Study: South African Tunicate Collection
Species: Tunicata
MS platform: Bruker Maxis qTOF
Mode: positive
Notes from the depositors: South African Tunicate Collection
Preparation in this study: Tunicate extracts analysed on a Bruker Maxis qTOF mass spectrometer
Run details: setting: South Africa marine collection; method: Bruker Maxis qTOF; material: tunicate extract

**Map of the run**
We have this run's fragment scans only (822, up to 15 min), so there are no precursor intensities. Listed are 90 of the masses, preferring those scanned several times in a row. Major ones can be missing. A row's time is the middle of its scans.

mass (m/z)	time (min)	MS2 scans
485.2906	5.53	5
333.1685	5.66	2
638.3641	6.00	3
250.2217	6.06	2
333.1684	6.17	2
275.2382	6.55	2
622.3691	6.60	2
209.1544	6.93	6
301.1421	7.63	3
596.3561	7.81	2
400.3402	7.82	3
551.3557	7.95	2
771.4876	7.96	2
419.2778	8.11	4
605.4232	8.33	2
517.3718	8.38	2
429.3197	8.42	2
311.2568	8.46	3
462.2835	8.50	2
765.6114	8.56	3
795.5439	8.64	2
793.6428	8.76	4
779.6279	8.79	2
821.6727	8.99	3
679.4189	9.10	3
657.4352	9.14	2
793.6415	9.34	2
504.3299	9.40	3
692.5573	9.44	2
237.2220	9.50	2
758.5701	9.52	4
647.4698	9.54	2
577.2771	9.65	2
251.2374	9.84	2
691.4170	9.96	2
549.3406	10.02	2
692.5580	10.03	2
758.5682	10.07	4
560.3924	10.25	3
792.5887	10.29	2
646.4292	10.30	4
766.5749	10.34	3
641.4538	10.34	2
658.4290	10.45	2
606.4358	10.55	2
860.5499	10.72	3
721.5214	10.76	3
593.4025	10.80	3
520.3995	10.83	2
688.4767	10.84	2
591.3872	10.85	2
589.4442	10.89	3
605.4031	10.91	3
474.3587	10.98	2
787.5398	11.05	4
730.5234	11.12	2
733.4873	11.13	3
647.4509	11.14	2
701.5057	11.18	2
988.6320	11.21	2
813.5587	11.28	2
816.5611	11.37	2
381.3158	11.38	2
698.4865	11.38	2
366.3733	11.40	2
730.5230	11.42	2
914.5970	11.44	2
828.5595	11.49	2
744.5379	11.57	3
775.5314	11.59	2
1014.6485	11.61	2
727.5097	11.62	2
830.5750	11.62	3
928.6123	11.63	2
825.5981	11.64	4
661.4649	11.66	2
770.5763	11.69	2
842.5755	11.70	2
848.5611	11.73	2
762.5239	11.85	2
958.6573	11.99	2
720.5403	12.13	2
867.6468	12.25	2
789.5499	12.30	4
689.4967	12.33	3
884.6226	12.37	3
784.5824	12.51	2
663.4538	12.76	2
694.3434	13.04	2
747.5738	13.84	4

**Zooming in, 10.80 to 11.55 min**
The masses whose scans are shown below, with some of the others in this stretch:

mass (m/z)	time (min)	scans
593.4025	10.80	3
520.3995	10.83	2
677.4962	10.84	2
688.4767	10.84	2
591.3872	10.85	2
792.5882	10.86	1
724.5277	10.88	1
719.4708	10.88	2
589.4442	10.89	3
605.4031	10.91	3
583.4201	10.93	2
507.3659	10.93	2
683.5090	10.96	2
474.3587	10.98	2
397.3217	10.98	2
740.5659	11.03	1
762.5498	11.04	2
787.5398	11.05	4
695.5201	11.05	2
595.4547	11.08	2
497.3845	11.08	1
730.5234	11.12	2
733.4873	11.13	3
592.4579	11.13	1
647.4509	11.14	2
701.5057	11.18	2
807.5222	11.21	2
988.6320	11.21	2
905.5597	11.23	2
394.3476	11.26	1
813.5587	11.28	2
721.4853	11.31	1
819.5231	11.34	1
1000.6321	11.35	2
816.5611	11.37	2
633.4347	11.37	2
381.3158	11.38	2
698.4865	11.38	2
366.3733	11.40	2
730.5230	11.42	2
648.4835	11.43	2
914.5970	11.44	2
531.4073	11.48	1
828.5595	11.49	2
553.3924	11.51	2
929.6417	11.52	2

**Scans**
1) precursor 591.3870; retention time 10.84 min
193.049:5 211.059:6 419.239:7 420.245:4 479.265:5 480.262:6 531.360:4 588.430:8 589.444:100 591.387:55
Tentative composition C32H56NaO8+.

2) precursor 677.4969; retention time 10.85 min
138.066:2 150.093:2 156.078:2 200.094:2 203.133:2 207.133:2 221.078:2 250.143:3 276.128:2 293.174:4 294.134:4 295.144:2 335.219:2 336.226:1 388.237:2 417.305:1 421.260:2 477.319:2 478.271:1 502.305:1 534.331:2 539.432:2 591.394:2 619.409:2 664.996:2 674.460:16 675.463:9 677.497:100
By mass alone: 150.093 C9H12NO+. Formula: undetermined. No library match.

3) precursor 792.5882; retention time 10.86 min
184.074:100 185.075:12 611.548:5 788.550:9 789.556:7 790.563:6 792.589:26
A weak lead: PC O-38:6, C46H82NO7P, [M+H]+.
Annotated peaks:
m/z 184.074 C5H15NO4P+
m/z 792.589 C46H83NO7P+ precursor

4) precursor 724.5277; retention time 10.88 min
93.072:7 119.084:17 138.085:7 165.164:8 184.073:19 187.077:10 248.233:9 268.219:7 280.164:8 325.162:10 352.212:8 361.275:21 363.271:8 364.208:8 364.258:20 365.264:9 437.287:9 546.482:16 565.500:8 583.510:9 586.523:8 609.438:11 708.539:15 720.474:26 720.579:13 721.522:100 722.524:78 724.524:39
Tentative composition C41H75NO7P+. Some main peaks are unassigned, so the spectrum may be mixed.

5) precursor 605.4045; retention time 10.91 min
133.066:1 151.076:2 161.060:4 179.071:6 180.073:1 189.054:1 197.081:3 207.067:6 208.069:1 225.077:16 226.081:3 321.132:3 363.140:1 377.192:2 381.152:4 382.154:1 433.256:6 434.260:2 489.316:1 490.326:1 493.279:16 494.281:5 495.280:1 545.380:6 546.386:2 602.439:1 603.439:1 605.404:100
Tentative composition C33H58NaO8+.
Annotated peaks:
m/z 133.066 C9H9O+
m/z 151.076 C9H11O2+
m/z 161.060 C10H9O2+
m/z 179.071 C10H11O3+
m/z 189.054 C11H9O3+
m/z 197.081 C10H13O4+
m/z 207.067 C11H11O4+
m/z 225.077 C11H13O5+
m/z 363.140 C17H24NaO7+
m/z 377.192 C19H30NaO6+
m/z 381.152 C17H26NaO8+
m/z 433.256 C23H38NaO6+
m/z 489.316 C27H46NaO6+
m/z 493.279 C25H42NaO8+
m/z 545.380 C31H54NaO6+ (loss of C2H4O2)
m/z 605.404 C33H58NaO8+ precursor

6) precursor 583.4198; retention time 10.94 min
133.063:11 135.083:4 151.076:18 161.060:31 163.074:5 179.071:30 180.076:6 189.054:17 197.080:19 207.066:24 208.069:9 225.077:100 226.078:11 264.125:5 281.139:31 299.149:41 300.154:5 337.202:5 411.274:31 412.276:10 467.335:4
Tentative composition C33H59O8+. This ion alone may not settle the call.
Annotated peaks:
m/z 151.076 C9H11O2+
m/z 161.060 C10H9O2+
m/z 179.071 C10H11O3+
m/z 189.054 C11H9O3+
m/z 197.080 C10H13O4+
m/z 207.066 C11H11O4+
m/z 225.077 C11H13O5+
m/z 281.139 C15H21O5+
m/z 299.149 C15H23O6+
m/z 337.202 C19H29O5+
m/z 411.274 C23H39O6+
m/z 467.335 C27H47O6+

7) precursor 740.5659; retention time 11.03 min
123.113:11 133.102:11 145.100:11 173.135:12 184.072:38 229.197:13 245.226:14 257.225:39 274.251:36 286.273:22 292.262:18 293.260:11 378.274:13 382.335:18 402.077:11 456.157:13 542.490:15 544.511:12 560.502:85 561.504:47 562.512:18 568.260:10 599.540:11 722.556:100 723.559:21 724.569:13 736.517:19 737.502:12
Precursor loses H2O to 722.556, C6H12O6 to 560.502. Candidate ion formulas, none certain: C40H79NNaO9+, score 0.58. If right, neutral C40H79NO9, [M+Na]+. If C40H79NNaO9+: assigned product ions: 722.556 C40H77NNaO8+, 599.540 C38H72NaO3+, 560.502 C34H67NNaO3+, 544.511 C34H67NNaO2+, 542.490 C34H65NNaO2+, 382.335 C23H44NO3+, 286.273 C17H36NO2+, 274.251 C17H33NNa+, 229.197 C17H25+, 133.102 C10H13+. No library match.

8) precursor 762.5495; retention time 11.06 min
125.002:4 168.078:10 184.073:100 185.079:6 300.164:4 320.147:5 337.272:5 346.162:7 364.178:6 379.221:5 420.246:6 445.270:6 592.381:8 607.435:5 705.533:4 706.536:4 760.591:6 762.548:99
A weak lead: PC O-36:7, C44H76NO7P, [M+H]+. This scan alone may not settle the call.
Annotated peaks:
m/z 168.078 C5H15NO3P+
m/z 184.073 C5H15NO4P+
m/z 320.147 C24H18N+
m/z 337.272 C21H37O3+
m/z 445.270 C23H42O6P+
m/z 592.381 C33H55NO6P+
m/z 762.548 C44H77NO7P+ precursor

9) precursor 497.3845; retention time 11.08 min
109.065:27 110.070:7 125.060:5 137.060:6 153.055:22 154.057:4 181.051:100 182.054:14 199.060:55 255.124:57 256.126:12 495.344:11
Likely formula C29H52O6 ([M+H]+, ion C29H53O6+).
Annotated peaks:
m/z 109.065 C7H9O+
m/z 125.060 C7H9O2+
m/z 137.060 C8H9O2+
m/z 153.055 C8H9O3+
m/z 181.051 C9H9O4+
m/z 199.060 C9H11O5+
m/z 255.124 C13H19O5+

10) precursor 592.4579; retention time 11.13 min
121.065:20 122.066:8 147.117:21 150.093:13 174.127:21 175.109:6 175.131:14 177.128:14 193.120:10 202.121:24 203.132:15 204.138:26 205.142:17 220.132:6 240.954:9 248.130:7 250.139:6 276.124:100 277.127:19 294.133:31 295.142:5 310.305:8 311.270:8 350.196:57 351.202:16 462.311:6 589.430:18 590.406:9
By mass alone: 150.093 C9H12NO+, 147.117 C11H15+. Formula: undetermined. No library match.

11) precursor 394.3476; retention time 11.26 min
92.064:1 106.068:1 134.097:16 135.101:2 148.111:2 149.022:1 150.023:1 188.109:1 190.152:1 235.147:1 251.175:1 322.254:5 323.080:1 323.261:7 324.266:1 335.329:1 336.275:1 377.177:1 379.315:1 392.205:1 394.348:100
Tentatively DODPA, CC(C)(C)CC(C)(C)c1ccc(Nc2ccc(C(C)(C)CC(C)(C)C)cc2)cc1 (C28H43N, [M+H]+). This scan alone may not settle the call.
Annotated peaks:
m/z 134.097 C9H12N+
m/z 148.111 C10H14N+
m/z 322.254 C23H32N+ (loss of C5H12)
m/z 394.348 C28H44N+ precursor
Candidates for C28H43N [M+H]+, with the chance of each:
DODPA, CC(C)(C)CC(C)(C)c1ccc(Nc2ccc(C(C)(C)CC(C)(C)C)cc2)cc1 (0.70)
none of these (0.30)

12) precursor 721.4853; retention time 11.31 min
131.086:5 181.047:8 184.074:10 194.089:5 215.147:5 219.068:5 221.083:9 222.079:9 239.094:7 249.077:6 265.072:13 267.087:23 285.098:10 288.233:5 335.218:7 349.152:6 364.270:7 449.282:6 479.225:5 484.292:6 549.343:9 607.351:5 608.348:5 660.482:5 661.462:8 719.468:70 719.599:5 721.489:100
Precursor loses C2H4O2 to 661.462. By mass alone: 131.086 C10H11+. Formula: undetermined. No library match.

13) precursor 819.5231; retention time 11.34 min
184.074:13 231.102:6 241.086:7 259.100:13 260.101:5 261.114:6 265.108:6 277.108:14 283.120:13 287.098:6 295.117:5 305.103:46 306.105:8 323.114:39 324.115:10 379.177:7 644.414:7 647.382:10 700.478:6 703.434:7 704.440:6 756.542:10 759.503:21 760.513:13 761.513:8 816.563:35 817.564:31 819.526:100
Likely formula C44H76O12 ([M+Na]+, ion C44H76NaO12+).
Annotated peaks:
m/z 241.086 C15H13O3+
m/z 261.114 C15H17O4+
m/z 265.108 C14H17O5+
m/z 277.108 C15H17O5+
m/z 283.120 C14H19O6+
m/z 287.098 C9H19O10+
m/z 305.103 C16H17O6+
m/z 323.114 C16H19O7+
m/z 379.177 C20H27O7+
m/z 647.382 C34H56NaO10+
m/z 759.503 C42H72NaO10+ (loss of C2H4O2)
m/z 761.513 C42H74NaO10+ (loss of C2H2O2)
m/z 819.526 C44H76NaO12+ precursor

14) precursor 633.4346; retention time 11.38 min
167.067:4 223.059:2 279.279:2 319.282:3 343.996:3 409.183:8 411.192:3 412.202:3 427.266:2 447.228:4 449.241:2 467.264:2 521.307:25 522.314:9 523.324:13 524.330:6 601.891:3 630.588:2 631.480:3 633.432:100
Tentative composition C35H62NaO8+.
Annotated peaks:
m/z 223.059 C9H12NaO5+
m/z 409.183 C19H30NaO8+
m/z 427.266 C21H40NaO7+
m/z 521.307 C27H46NaO8+
m/z 633.432 C35H62NaO8+ precursor

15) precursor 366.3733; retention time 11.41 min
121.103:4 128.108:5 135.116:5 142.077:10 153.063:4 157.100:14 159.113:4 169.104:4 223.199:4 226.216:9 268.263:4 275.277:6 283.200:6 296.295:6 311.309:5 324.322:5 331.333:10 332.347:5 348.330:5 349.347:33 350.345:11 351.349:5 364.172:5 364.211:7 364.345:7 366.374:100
A weak lead: FA 24:1 amide, C24H47NO, [M+H]+.

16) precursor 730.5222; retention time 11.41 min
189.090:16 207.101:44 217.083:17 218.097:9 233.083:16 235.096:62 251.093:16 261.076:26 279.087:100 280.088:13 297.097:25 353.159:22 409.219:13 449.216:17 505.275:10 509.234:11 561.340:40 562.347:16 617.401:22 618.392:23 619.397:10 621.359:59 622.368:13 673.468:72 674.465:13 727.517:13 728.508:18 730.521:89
Precursor loses C4H8 to 674.465. Candidate ion formulas, none certain: C43H72NO8+, score 0.15. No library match.

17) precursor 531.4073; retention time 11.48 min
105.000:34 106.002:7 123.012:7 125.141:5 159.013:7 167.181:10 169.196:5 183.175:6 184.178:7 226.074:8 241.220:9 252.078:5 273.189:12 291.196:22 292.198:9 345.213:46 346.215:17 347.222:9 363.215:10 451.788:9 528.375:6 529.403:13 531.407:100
Likely formula C30H58O5S ([M+H]+, ion C30H59O5S+). This scan alone may not settle the call.
Annotated peaks:
m/z 105.000 C3H5O2S+
m/z 123.012 C3H7O3S+
m/z 167.181 C12H23+
m/z 169.196 C12H25+
m/z 183.175 C12H23O+
m/z 273.189 C15H29O2S+
m/z 291.196 C18H27O3+
m/z 345.213 C18H33O4S+
Candidates for C30H58O5S [M+H]+, with the chance of each:
Didodecyl 3,3'-sulphinylbispropionate, CCCCCCCCCCCCOC(=O)CC[S+]([O-])CCC(=O)OCCCCCCCCCCCC (0.18)
CCCCCCCCCCCCOC(=O)CCSCCC(=O)OCCCCCCC(O)CCCCC (0.11)
CCCCCCCCCCCCOC(=O)CCSCC(O)C(=O)OCCCCCCCCCCCC (0.09)
none of these (0.62)

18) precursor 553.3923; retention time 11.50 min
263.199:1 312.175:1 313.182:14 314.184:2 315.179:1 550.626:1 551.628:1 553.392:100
Appears at about the same time as scan 17, and the two masses fit one molecule, C30H58O5S, as [M+H]+ there and [M+Na]+ here. So this ion is probably C30H58NaO5S+.
Candidates for C30H58O5S [M+Na]+, with the chance of each:
Didodecyl 3,3'-sulphinylbispropionate, CCCCCCCCCCCCOC(=O)CC[S+]([O-])CCC(=O)OCCCCCCCCCCCC (0.37)
none of these (0.63)

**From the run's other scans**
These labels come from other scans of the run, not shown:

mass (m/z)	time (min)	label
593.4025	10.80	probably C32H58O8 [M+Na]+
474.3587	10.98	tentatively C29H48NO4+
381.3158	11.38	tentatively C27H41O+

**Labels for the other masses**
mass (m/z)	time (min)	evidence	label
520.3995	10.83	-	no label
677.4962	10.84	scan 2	no label
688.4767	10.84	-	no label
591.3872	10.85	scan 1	tentatively C32H56NaO8+
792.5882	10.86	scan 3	tentatively PC O-38:6, C46H82NO7P [M+H]+
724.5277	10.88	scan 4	tentatively C41H75NO7P+ (the spectrum may be mixed)
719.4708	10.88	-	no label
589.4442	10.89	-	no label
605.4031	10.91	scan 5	tentatively C33H58NaO8+
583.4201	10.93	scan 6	tentatively C33H59O8+
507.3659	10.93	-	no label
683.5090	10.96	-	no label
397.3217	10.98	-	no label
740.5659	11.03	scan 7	no label
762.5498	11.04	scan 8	tentatively PC O-36:7, C44H76NO7P [M+H]+
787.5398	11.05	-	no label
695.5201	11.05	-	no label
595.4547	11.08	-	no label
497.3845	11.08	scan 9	probably C29H52O6 [M+H]+
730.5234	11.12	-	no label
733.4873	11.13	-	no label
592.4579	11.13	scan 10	no label
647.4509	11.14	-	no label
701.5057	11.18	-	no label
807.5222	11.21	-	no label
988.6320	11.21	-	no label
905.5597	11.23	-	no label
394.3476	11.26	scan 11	tentatively DODPA, C28H43N [M+H]+, usually a lab contaminant
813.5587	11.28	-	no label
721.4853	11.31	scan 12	no label
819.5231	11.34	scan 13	probably C44H76O12 [M+Na]+
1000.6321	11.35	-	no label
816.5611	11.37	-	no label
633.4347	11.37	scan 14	tentatively C35H62NaO8+
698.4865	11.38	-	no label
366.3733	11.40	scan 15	tentatively FA 24:1 amide, C24H47NO [M+H]+, usually a lab contaminant
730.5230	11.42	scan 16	no label
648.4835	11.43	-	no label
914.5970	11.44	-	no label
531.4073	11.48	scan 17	probably C30H58O5S [M+H]+
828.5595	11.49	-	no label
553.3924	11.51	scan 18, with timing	probably [M+Na]+ of the molecule that gives 531.4073 (C30H58O5S)
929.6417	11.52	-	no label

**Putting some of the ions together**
- At 11.48 min, 2 masses probably come from one molecule, C30H58O5S: 531.4073 [M+H]+ and 553.3924 [M+Na]+.